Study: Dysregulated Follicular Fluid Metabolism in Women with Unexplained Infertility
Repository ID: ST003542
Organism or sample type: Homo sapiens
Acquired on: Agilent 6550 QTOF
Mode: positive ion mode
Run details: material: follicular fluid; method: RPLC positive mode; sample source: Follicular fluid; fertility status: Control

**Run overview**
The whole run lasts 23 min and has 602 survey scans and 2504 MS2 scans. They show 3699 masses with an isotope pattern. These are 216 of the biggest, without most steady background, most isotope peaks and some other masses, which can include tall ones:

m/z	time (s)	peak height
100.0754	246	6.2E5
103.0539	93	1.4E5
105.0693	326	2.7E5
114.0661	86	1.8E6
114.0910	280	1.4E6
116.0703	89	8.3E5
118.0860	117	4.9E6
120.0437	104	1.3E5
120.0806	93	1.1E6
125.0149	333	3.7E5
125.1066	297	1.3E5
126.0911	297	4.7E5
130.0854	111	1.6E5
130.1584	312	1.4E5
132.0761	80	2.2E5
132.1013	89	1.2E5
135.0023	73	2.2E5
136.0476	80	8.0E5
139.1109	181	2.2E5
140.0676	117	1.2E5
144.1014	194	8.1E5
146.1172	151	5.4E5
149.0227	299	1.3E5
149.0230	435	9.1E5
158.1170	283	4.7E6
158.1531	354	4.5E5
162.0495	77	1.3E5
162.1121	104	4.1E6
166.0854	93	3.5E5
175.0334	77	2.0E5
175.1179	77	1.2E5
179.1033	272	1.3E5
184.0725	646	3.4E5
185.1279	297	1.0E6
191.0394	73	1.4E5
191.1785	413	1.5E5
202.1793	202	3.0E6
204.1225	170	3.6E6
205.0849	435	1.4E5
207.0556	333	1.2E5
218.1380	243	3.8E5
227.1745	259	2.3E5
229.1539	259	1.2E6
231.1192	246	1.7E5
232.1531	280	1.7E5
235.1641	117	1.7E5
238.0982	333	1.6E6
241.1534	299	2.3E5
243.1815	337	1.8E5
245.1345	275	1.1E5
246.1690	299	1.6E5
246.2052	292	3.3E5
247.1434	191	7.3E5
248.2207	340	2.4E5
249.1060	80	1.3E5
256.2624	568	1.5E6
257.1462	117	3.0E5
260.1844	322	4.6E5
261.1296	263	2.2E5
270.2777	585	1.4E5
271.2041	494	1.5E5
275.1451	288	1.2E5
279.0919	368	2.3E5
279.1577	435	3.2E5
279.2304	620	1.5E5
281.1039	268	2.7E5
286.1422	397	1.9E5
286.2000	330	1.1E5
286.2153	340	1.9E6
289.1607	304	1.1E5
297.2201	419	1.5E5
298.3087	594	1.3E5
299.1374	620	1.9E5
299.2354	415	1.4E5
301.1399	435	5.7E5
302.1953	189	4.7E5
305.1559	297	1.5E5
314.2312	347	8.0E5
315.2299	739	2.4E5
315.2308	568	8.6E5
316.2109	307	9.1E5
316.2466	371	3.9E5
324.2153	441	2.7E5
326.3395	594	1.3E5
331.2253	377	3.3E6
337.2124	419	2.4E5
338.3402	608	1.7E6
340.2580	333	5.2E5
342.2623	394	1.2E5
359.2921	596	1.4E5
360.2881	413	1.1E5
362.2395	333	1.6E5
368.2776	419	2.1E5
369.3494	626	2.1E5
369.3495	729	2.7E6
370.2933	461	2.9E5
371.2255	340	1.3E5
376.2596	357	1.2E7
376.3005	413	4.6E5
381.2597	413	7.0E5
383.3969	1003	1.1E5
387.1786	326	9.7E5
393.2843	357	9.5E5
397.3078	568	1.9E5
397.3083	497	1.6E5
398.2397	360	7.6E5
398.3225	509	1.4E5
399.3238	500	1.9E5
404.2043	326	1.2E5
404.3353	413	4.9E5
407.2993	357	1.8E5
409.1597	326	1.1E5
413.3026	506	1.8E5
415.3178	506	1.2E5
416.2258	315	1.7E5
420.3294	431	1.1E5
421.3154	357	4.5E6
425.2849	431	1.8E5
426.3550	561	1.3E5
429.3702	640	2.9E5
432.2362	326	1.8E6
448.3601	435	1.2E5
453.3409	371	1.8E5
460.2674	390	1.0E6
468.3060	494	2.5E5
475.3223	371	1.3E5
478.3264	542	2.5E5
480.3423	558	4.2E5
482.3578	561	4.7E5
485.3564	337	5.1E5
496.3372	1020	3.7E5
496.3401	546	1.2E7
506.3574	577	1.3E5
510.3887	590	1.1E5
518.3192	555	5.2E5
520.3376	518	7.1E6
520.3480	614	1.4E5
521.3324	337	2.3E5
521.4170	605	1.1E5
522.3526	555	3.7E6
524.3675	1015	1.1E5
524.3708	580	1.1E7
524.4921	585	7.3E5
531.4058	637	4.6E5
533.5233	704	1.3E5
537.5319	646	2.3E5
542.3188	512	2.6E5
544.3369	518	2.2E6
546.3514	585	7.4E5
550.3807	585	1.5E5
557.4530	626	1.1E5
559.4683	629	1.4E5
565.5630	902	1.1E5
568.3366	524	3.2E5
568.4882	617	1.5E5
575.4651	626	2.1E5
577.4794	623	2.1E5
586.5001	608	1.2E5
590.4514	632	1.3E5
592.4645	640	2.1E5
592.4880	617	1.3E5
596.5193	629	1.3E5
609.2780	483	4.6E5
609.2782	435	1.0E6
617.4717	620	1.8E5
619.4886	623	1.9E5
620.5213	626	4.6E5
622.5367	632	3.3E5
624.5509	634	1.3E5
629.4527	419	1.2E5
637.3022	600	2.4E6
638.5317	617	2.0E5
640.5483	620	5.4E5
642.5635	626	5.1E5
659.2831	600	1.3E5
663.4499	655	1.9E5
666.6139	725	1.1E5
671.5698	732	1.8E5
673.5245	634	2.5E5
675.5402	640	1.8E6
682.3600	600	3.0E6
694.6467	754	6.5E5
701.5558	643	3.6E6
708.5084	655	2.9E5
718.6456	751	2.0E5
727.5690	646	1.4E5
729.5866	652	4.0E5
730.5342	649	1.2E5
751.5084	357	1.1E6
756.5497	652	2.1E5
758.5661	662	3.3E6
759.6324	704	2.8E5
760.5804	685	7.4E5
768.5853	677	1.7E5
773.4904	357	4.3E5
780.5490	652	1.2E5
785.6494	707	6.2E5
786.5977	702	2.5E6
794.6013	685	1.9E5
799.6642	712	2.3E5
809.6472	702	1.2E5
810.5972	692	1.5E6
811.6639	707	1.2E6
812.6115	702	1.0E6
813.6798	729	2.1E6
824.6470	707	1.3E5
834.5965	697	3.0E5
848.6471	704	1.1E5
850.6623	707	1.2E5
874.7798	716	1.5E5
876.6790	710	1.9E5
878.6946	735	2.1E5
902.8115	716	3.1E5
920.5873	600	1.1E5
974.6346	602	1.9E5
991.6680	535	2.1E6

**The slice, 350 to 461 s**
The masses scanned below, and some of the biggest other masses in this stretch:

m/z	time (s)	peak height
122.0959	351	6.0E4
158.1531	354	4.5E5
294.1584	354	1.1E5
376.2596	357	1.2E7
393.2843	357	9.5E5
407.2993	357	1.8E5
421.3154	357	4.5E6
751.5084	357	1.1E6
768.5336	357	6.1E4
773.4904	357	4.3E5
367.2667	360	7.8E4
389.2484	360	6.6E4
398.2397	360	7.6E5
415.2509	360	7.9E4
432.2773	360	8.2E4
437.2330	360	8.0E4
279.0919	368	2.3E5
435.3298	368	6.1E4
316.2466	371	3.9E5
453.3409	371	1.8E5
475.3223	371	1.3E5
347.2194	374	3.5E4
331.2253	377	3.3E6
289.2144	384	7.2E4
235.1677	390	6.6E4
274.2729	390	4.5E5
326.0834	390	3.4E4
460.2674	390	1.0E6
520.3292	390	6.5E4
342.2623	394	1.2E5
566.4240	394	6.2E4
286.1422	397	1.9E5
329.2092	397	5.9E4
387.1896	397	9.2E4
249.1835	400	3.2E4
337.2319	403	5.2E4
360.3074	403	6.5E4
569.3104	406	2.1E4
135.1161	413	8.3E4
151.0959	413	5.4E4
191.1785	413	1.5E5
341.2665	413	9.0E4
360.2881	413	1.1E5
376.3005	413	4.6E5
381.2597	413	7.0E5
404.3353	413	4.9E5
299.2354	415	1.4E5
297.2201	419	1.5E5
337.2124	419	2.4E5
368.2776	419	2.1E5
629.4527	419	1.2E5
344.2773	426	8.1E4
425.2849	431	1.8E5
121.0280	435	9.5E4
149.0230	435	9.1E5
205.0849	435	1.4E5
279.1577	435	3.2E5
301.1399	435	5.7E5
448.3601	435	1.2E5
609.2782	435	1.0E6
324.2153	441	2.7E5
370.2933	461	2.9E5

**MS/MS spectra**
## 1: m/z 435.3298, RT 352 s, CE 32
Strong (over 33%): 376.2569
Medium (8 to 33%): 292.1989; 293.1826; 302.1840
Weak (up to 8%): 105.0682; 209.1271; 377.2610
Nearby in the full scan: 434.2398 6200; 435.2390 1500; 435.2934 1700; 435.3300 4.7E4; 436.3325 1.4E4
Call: Formula candidates: C24H43N4O3+, score 0.14. Precursor loses C3H9N to 376.2569.

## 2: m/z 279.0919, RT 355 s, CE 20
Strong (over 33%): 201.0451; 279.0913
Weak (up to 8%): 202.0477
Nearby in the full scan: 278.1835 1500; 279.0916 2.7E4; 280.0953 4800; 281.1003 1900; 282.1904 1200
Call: [M+H]+ of C18H15OP, probably Triphenylphosphine oxide, O=P(c1ccccc1)(c1ccccc1)c1ccccc1. Estimated probability 0.71.
Peak assignments: 201.0451 C12H10OP+ (piece *P(=O)(c1ccccc1)c1ccccc1); 279.0913 C18H16OP+ (precursor)
Candidates for C18H15OP [M+H]+, with the chance of each: Triphenylphosphine oxide, O=P(c1ccccc1)(c1ccccc1)c1ccccc1: 71%; none of these: 29%

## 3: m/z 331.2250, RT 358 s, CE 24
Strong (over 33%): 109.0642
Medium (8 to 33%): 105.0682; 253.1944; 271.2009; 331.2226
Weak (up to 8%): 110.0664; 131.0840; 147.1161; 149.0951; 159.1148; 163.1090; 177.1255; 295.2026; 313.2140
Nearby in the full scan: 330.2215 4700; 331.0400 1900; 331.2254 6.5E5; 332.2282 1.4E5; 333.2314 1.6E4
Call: [M+H]+ of C21H30O3; best candidate, uncertain: hydroxyprogesterone, CC(=O)C1(O)CCC2C3CCC4=CC(=O)CCC4(C)C3CCC21C. Estimated probability 0.55.
Peak assignments: 109.0642 C7H9O+; 131.0840 C10H11+; 147.1161 C11H15+; 149.0951 C10H13O+; 177.1255 C12H17O+; 253.1944 C19H25+; 295.2026 C21H27O+; 313.2140 C21H29O2+; 331.2226 C21H31O3+ (precursor)
Candidates for C21H30O3 [M+H]+, with the chance of each: hydroxyprogesterone, CC(=O)C1(O)CCC2C3CCC4=CC(=O)CCC4(C)C3CCC21C: 55%; 16alpha-hydroxyprogesterone, CC(=O)C1C(O)CC2C3CCC4=CC(=O)CCC4(C)C3CCC21C: 11%; CC(=O)C1CCC2(O)C3CCC4=CC(=O)CCC4(C)C3CCC12C: 5%; CC(=O)C1(O)CC(C)C2C3CCC4=CC(=O)CCC4C3CCC21C: 5%; 15beta-Hydroxyprogesterone, CC(=O)C1CC(O)C2C3CCC4=CC(=O)CCC4(C)C3CCC12C: 3%; none of these: 21%

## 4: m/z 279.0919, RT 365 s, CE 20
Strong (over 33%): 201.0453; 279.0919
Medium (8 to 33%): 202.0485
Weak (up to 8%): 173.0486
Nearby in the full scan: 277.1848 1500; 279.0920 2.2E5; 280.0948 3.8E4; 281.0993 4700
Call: [M+H]+ of C18H15OP, probably Triphenylphosphine oxide, O=P(c1ccccc1)(c1ccccc1)c1ccccc1. Estimated probability 0.72.
Peak assignments: 201.0453 C12H10OP+ (piece *P(=O)(c1ccccc1)c1ccccc1); 279.0919 C18H16OP+ (precursor)
Candidates for C18H15OP [M+H]+, with the chance of each: Triphenylphosphine oxide, O=P(c1ccccc1)(c1ccccc1)c1ccccc1: 72%; none of these: 28%

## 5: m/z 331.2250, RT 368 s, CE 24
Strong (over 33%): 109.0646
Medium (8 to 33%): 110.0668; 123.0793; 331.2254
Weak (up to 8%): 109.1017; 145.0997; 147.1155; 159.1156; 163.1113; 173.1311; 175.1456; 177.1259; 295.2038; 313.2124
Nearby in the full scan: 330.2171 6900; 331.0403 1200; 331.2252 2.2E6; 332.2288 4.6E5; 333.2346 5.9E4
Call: [M+H]+ of C21H30O3; best candidate, uncertain: hydroxyprogesterone, CC(=O)C1(O)CCC2C3CCC4=CC(=O)CCC4(C)C3CCC21C. Estimated probability 0.56.
Peak assignments: 109.0646 C7H9O+; 123.0793 C8H11O+; 145.0997 C11H13+; 147.1155 C11H15+; 159.1156 C12H15+; 163.1113 C11H15O+; 173.1311 C13H17+; 177.1259 C12H17O+; 295.2038 C21H27O+; 331.2254 C21H31O3+ (precursor)
Candidates for C21H30O3 [M+H]+, with the chance of each: hydroxyprogesterone, CC(=O)C1(O)CCC2C3CCC4=CC(=O)CCC4(C)C3CCC21C: 56%; 16alpha-hydroxyprogesterone, CC(=O)C1C(O)CC2C3CCC4=CC(=O)CCC4(C)C3CCC21C: 11%; CC(=O)C1CCC2(O)C3CCC4=CC(=O)CCC4(C)C3CCC12C: 5%; CC(=O)C1(O)CC(C)C2C3CCC4=CC(=O)CCC4C3CCC21C: 5%; 15beta-Hydroxyprogesterone, CC(=O)C1CC(O)C2C3CCC4=CC(=O)CCC4(C)C3CCC12C: 3%; none of these: 20%

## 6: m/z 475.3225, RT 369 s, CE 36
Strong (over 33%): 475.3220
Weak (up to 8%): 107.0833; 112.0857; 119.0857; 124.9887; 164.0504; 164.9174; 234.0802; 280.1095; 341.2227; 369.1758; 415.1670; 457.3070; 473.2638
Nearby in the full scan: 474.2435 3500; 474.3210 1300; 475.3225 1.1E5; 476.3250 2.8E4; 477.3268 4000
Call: The ion is C24H44N4NaO4+. This ion alone may not settle the call.

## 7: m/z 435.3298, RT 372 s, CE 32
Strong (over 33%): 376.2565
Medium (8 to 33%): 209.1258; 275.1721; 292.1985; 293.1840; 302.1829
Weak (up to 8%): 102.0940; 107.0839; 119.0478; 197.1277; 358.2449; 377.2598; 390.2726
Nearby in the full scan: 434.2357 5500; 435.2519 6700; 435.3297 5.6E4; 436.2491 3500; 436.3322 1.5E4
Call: The ion is C24H43N4O3+. This ion alone may not settle the call. Estimated probability 0.92.
Peak assignments: 197.1277 C10H17N2O2+; 293.1840 C16H25N2O3+; 358.2449 C21H32N3O2+; 376.2565 C21H34N3O3+

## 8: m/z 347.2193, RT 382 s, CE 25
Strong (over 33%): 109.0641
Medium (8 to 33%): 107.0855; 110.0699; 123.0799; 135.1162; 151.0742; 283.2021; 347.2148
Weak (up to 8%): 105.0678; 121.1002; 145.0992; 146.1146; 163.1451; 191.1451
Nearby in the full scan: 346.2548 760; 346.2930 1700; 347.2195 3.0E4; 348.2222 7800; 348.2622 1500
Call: Likely formula C21H30O4 ([M+H]+, ion C21H31O4+). Estimated probability 0.97.
Peak assignments: 107.0855 C8H11+; 109.0641 C7H9O+; 121.1002 C9H13+; 123.0799 C8H11O+; 135.1162 C10H15+; 151.0742 C9H11O2+
Candidates for C21H30O4 [M+H]+, with the chance of each: CC12CCC(=O)C=C1CCC1C2CCC2(C)C(C(=O)C(O)O)CCC12: 7%; CC(=O)C1C(O)(O)CC2C3CCC4=CC(=O)CCC4(C)C3CCC21C: 5%; 18-Hydroxy-11-deoxycorticosterone, CC12CCC(=O)C=C1CCC1C2CCC2(CO)C(C(=O)CO)CCC12: 4%; Algestone, CC(=O)C1(O)C(O)CC2C3CCC4=CC(=O)CCC4(C)C3CCC21C: 3%; none of these: 81%

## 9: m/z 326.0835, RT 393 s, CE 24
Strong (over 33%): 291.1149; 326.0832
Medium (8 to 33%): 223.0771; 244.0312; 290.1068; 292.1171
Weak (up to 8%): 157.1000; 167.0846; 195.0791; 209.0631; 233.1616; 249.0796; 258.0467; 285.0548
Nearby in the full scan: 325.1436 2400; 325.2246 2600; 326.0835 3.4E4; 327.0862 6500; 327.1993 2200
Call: Tentative: Midazolam (C18H13ClFN3, [M+H]+), Cc1ncc2n1-c1ccc(Cl)cc1C(c1ccccc1F)=NC2, or a close isomer.
Peak assignments: 209.0631 C14H8FN+•; 223.0771 C15H10FN+•; 244.0312 C14H8ClFN+; 249.0796 C16H10FN2+; 258.0467 C15H10ClFN+; 290.1068 C18H13FN3+; 291.1149 C18H14FN3+•; 326.0832 C18H14ClFN3+ (precursor)

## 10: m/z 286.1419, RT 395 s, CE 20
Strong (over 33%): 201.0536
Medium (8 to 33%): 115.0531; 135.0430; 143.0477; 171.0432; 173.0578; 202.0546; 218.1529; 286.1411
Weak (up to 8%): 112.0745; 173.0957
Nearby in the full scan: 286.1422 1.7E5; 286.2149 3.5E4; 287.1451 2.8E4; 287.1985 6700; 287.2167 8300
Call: Piperine, C17H19NO3, [M+H]+, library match (level 2). SMILES O=C(C=CC=Cc1ccc2c(c1)OCO2)N1CCCCC1 No standard was run, so an isomer is possible.
Peak assignments: 112.0745 C6H10NO+ (piece *C(=O)N1CCCCC1); 115.0531 C9H7+; 135.0430 C8H7O2+; 143.0477 C10H7O+; 171.0432 C11H7O2+; 173.0578 C11H9O2+ (piece *C=CC=Cc1ccc2c(c1)OCO2); 201.0536 C12H9O3+ (piece *C(=O)C=CC=Cc1ccc2c(c1)OCO2); 286.1411 C17H20NO3+ (precursor)

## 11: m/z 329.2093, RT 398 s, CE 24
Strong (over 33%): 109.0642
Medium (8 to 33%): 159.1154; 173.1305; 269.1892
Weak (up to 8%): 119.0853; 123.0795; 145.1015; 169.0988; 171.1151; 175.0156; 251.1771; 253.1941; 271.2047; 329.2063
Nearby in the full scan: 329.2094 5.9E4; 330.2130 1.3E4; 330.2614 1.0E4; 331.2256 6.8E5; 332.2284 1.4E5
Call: Likely formula C21H28O3 ([M+H]+, ion C21H29O3+). Estimated probability 0.75.
Peak assignments: 109.0642 C7H9O+; 119.0853 C9H11+; 123.0795 C8H11O+; 159.1154 C12H15+; 171.1151 C13H15+; 173.1305 C13H17+; 251.1771 C19H23+; 253.1941 C19H25+; 269.1892 C19H25O+; 271.2047 C19H27O+; 329.2063 C21H29O3+ (precursor)
Candidates, with the chance of each: CC(=O)C12OC1CC1C3CCC4=CC(=O)CCC4(C)C3CCC12C as [M+H]+: 22%; CC12CCC(=O)C=C1CCC1C2CCC2(C)C1CCC21OCC1=O as [M+H]+: 12%; CC(=O)C1(OO)CCC2C3CCC4=CC(=O)CCC4(C)C3CCC21C as [M+H-H2O]+: 6%; 21-Hydroxypregna-4,16-diene-3,20-dione, CC12CCC(=O)C=C1CCC1C2CCC2(C)C(C(=O)CO)=CCC12 as [M+H]+: 5%; none of these: 55%

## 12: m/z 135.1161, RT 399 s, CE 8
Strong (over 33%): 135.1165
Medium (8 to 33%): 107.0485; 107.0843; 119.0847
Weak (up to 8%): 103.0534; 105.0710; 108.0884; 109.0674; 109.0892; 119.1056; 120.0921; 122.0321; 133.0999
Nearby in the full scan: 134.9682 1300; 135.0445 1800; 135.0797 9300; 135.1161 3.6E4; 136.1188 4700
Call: The ion is C10H15+. Estimated probability 1.00.
Peak assignments: 107.0843 C8H11+; 119.0847 C9H11+; 120.0921 C9H12+•; 135.1165 C10H15+ (precursor)
Candidates, with the chance of each: Carveol, C=C(C)C1CC=C(C)C(O)C1 as [M+H-H2O]+: 12%; Pinocarveol, C=C1C(O)CC2CC1C2(C)C as [M+H-H2O]+: 7%; Myrtenol, CC1(C)C2CC=C(CO)C1C2 as [M+H-H2O]+: 6%; p-Mentha-1,3,8-triene, C=C(C)C1=CC=C(C)CC1 as [M+H]+: 4%; C=C(C)C1CCC(C)=CC1O as [M+H-H2O]+: 4%; none of these: 67%

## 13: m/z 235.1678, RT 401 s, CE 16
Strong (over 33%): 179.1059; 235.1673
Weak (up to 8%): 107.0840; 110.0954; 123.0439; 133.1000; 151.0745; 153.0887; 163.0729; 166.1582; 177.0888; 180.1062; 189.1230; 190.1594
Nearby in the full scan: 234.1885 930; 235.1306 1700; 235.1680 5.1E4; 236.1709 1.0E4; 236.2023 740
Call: The ion is C15H23O2+. This scan alone may not settle the call. Estimated probability 0.97.
Peak assignments: 107.0840 C8H11+; 123.0439 C7H7O2+; 133.1000 C10H13+; 151.0745 C9H11O2+; 179.1059 C11H15O2+; 235.1673 C15H23O2+ (precursor)

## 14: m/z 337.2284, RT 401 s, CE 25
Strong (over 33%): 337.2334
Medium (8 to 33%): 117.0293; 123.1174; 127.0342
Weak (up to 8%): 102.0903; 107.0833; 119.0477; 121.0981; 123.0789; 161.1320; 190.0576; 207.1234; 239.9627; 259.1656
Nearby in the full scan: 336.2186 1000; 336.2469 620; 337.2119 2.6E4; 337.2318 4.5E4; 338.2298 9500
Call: Low-mass fragments fit 161.1320 C12H17+.

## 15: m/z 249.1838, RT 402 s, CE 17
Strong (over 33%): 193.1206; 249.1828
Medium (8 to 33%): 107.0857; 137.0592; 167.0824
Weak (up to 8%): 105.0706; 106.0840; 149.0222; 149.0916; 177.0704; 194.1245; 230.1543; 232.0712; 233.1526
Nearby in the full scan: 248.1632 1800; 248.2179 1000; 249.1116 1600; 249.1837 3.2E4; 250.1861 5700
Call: The ion is C16H25O2+. Estimated probability 0.98.
Peak assignments: 107.0857 C8H11+; 137.0592 C8H9O2+; 193.1206 C12H17O2+; 233.1526 C15H21O2+; 249.1828 C16H25O2+ (precursor)

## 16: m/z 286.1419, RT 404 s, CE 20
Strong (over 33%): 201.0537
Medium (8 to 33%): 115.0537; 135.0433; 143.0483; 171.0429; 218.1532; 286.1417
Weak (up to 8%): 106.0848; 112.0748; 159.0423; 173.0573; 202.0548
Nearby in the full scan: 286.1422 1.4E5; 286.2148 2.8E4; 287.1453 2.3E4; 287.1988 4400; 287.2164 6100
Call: Tentative: Piperine (C17H19NO3, [M+H]+), O=C(C=CC=Cc1ccc2c(c1)OCO2)N1CCCCC1, or a close isomer.
Peak assignments: 112.0748 C6H10NO+; 115.0537 C9H7+; 135.0433 C8H7O2+; 143.0483 C10H7O+; 159.0423 C10H7O2+; 171.0429 C11H7O2+; 201.0537 C12H9O3+; 286.1417 C17H20NO3+ (precursor)

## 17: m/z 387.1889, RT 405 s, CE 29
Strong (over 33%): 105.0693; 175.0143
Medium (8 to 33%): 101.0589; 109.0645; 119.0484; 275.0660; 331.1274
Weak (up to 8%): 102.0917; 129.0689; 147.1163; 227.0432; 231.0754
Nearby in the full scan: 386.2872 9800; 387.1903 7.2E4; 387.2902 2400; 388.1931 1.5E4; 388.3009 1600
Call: Precursor loses C4H8 to 331.1274. Low-mass fragments fit 129.0689 C10H9+, 109.0645 C7H9O+, 105.0693 C8H9+.

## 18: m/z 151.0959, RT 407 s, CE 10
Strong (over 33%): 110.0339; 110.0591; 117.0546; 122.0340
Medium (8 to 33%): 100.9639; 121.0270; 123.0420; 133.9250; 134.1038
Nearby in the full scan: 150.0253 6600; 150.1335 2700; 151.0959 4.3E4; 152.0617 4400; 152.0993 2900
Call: Best ion formula, uncertain: C6H15O4+.

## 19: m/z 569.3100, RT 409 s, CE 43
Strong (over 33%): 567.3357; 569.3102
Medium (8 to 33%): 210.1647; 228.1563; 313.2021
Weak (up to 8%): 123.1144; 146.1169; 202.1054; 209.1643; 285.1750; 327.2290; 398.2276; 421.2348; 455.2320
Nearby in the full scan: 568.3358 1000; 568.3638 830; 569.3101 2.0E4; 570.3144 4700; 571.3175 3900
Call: The ion is C24H50NaO13+. This ion alone may not settle the call.

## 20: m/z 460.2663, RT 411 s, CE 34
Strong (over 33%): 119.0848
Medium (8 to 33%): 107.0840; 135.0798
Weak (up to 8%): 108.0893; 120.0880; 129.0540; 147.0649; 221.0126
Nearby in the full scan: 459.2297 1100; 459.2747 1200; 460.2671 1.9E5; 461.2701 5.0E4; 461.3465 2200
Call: Best ion formula, uncertain: C26H38NO6+. This scan alone may not settle the call. Estimated probability 0.70.
Peak assignments: 107.0840 C8H11+; 119.0848 C9H11+; 129.0540 C6H9O3+; 135.0798 C9H11O+; 147.0649 C6H11O4+

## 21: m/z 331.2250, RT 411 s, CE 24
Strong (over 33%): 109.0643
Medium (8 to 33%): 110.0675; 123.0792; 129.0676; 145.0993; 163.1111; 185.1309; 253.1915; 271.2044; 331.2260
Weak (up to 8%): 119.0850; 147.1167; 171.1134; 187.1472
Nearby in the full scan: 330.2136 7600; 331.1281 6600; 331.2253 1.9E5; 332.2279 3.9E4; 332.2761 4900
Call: [M+H]+ of C21H30O3; best candidate, uncertain: hydroxyprogesterone, CC(=O)C1(O)CCC2C3CCC4=CC(=O)CCC4(C)C3CCC21C. Estimated probability 0.53. Class: Steroids and steroid derivatives.
Peak assignments: 109.0643 C7H9O+; 119.0850 C9H11+; 123.0792 C8H11O+; 145.0993 C11H13+; 147.1167 C11H15+; 163.1111 C11H15O+; 185.1309 C14H17+; 187.1472 C14H19+; 271.2044 C19H27O+; 331.2260 C21H31O3+ (precursor)
Candidates for C21H30O3 [M+H]+, with the chance of each: hydroxyprogesterone, CC(=O)C1(O)CCC2C3CCC4=CC(=O)CCC4(C)C3CCC21C: 53%; 16alpha-hydroxyprogesterone, CC(=O)C1C(O)CC2C3CCC4=CC(=O)CCC4(C)C3CCC21C: 11%; CC(=O)C1CCC2(O)C3CCC4=CC(=O)CCC4(C)C3CCC12C: 5%; CC(=O)C1(O)CC(C)C2C3CCC4=CC(=O)CCC4C3CCC21C: 5%; 15beta-Hydroxyprogesterone, CC(=O)C1CC(O)C2C3CCC4=CC(=O)CCC4(C)C3CCC12C: 3%; none of these: 23%

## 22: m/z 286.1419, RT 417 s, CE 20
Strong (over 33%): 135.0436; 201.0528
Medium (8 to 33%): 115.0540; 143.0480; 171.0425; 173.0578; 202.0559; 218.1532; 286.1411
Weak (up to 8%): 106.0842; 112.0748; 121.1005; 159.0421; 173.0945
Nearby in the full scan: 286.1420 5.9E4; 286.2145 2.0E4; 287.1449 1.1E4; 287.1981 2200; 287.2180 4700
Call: C17H19NO3, [M+H]+: Piperine or an isomer (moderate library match). O=C(C=CC=Cc1ccc2c(c1)OCO2)N1CCCCC1.
Peak assignments: 112.0748 C6H10NO+; 115.0540 C9H7+; 135.0436 C8H7O2+; 143.0480 C10H7O+; 171.0425 C11H7O2+; 173.0578 C11H9O2+; 201.0528 C12H9O3+; 286.1411 C17H20NO3+ (precursor)

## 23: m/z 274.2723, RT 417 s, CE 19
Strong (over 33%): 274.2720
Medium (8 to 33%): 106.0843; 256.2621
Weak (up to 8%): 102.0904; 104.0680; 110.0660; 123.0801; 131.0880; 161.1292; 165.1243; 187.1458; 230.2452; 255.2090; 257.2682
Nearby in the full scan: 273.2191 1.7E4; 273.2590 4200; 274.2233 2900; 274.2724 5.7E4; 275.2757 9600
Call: Best ion formula, uncertain: C16H36NO2+.

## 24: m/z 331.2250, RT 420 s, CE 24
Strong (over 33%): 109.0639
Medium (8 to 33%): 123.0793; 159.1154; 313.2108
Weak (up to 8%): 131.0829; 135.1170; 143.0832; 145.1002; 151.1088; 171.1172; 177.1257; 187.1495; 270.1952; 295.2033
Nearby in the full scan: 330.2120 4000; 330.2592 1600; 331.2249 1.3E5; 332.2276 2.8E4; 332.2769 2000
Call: [M+H]+ of C21H30O3; probably hydroxyprogesterone, CC(=O)C1(O)CCC2C3CCC4=CC(=O)CCC4(C)C3CCC21C or a near isomer. This scan alone may not settle the call. Estimated probability 0.76.
Peak assignments: 109.0639 C7H9O+; 123.0793 C8H11O+; 145.1002 C11H13+; 159.1154 C12H15+; 177.1257 C12H17O+; 295.2033 C21H27O+
Candidates for C21H30O3 [M+H]+, with the chance of each: hydroxyprogesterone, CC(=O)C1(O)CCC2C3CCC4=CC(=O)CCC4(C)C3CCC21C: 41%; 21-hydroxyprogesterone64-85-7, CC12CCC(=O)C=C1CCC1C2CCC2(C)C(C(=O)CO)CCC12: 13%; CCC12CCC3C4CCC(=O)C=C4CCC3C1CCC2C(=O)CO: 8%; CC12CCC(=O)C=C1CCC1C2CCC2(C)C1CCC21OC1(C)O: 8%; 16alpha-hydroxyprogesterone, CC(=O)C1C(O)CC2C3CCC4=CC(=O)CCC4(C)C3CCC21C: 6%; none of these: 24%

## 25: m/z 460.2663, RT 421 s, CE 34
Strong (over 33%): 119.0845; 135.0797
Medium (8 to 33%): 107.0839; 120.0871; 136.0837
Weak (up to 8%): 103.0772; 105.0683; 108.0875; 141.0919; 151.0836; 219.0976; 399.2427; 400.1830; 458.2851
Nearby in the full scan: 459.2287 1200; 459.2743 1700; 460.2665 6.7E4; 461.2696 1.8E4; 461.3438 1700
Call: The ion is C26H38NO6+. This scan alone may not settle the call. Estimated probability 0.93.
Peak assignments: 105.0683 C8H9+; 107.0839 C8H11+; 119.0845 C9H11+; 135.0797 C9H11O+

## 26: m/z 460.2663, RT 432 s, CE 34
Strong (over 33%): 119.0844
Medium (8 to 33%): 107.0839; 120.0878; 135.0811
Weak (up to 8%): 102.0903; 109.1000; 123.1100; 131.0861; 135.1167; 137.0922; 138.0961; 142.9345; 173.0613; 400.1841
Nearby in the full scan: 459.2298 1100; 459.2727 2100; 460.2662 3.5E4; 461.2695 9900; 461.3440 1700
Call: The ion is C26H38NO6+. Estimated probability 0.95.
Peak assignments: 107.0839 C8H11+; 109.1000 C8H13+; 119.0844 C9H11+; 135.1167 C10H15+

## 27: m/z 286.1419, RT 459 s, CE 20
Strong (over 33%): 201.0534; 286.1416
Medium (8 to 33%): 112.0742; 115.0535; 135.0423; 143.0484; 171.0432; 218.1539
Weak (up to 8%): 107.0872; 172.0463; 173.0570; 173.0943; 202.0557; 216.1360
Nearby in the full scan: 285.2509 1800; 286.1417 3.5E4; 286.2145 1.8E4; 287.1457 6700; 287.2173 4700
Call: [M+H]+ of C17H19NO3, probably Piperine, O=C(C=CC=Cc1ccc2c(c1)OCO2)N1CCCCC1. Estimated probability 0.89. Class: Benzodioxoles.
Peak assignments: 112.0742 C6H10NO+ (piece *C(=O)N1CCCCC1); 115.0535 C9H7+; 135.0423 C8H7O2+; 143.0484 C10H7O+; 171.0432 C11H7O2+; 173.0943 C12H13O+; 201.0534 C12H9O3+ (piece *C(=O)C=CC=Cc1ccc2c(c1)OCO2); 216.1360 C14H18NO+; 286.1416 C17H20NO3+ (precursor)
Candidates for C17H19NO3 [M+H]+, with the chance of each: Piperine, O=C(C=CC=Cc1ccc2c(c1)OCO2)N1CCCCC1: 89%; none of these: 11%

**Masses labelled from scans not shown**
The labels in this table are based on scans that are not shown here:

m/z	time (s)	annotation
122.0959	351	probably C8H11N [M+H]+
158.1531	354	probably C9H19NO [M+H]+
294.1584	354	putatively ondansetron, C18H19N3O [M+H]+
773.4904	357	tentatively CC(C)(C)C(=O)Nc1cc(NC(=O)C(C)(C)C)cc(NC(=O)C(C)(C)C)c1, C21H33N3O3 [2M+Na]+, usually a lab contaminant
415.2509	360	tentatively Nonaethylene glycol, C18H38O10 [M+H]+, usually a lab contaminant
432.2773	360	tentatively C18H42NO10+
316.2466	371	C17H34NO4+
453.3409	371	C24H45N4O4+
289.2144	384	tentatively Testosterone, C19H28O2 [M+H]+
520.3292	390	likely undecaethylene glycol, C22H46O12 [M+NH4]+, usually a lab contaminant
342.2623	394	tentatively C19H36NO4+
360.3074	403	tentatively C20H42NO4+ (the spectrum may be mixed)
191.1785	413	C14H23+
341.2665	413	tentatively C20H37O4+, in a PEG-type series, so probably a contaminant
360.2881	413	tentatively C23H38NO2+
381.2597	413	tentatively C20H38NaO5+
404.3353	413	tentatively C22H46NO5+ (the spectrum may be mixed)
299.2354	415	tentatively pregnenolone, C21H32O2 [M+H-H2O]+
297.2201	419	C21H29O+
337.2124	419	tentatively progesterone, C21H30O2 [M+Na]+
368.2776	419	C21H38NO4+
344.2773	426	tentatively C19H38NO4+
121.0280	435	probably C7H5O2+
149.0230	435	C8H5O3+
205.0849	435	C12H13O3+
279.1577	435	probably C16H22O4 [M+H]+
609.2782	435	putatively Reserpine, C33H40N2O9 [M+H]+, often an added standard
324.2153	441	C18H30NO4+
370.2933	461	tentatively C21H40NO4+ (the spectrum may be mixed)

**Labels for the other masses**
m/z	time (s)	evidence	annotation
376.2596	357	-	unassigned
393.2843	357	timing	probably [M+NH4]+ of the molecule that gives 773.4904 (C21H33N3O3), usually a lab contaminant
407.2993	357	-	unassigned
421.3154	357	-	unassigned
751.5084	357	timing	probably [2M+H]+ of the molecule that gives 773.4904 (C21H33N3O3), usually a lab contaminant
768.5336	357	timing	probably [2M+NH4]+ of the molecule that gives 773.4904 (C21H33N3O3), usually a lab contaminant
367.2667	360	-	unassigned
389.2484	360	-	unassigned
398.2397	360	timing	probably [M+Na]+ of the molecule that gives 773.4904 (C21H33N3O3), usually a lab contaminant
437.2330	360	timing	probably [M+Na]+ of the molecule that gives 415.2509 (tentatively Nonaethylene glycol), usually a lab contaminant
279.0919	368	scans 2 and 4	likely Triphenylphosphine oxide, C18H15OP [M+H]+, usually a lab contaminant
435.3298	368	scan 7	probably C24H43N4O3+
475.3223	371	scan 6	probably C24H44N4NaO4+
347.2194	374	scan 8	probably C21H30O4 [M+H]+
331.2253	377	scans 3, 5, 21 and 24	likely hydroxyprogesterone or an isomer, C21H30O3 [M+H]+
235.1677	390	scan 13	probably C15H23O2+
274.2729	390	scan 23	tentatively C16H36NO2+
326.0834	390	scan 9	tentatively Midazolam or an isomer, C18H13ClFN3 [M+H]+
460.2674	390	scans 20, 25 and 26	tentatively C26H38NO6+
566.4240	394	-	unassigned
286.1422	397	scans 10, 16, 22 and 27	putatively Piperine, C17H19NO3 [M+H]+
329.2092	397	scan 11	probably C21H28O3 [M+H]+
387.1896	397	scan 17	unassigned
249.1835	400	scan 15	C16H25O2+
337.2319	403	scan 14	unassigned
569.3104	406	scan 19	probably C24H50NaO13+
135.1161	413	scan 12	C10H15+
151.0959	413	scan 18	tentatively C6H15O4+
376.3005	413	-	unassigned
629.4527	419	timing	probably [2M+H]+ of the molecule that gives 337.2124 (tentatively progesterone)
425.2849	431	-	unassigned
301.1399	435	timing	probably [M+Na]+ of the molecule that gives 279.1577 (C16H22O4)
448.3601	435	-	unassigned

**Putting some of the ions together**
- At 357 s, 5 masses probably come from one molecule, tentatively CC(C)(C)C(=O)Nc1cc(NC(=O)C(C)(C)C)cc(NC(=O)C(C)(C)C)c1 (C21H33N3O3), usually a lab contaminant: 773.4904 [2M+Na]+, 398.2397 [M+Na]+, 393.2843 [M+NH4]+, 751.5084 [2M+H]+ and 768.5336 [2M+NH4]+.
- At 360 s, 2 masses probably come from one molecule, tentatively Nonaethylene glycol (C18H38O10), usually a lab contaminant: 415.2509 [M+H]+ and 437.2330 [M+Na]+.
- At 419 s, 2 masses probably come from one molecule, tentatively progesterone (C21H30O2): 337.2124 [M+Na]+ and 629.4527 [2M+H]+.
- At 435 s, 2 masses probably come from one molecule, C16H22O4: 279.1577 [M+H]+ and 301.1399 [M+Na]+.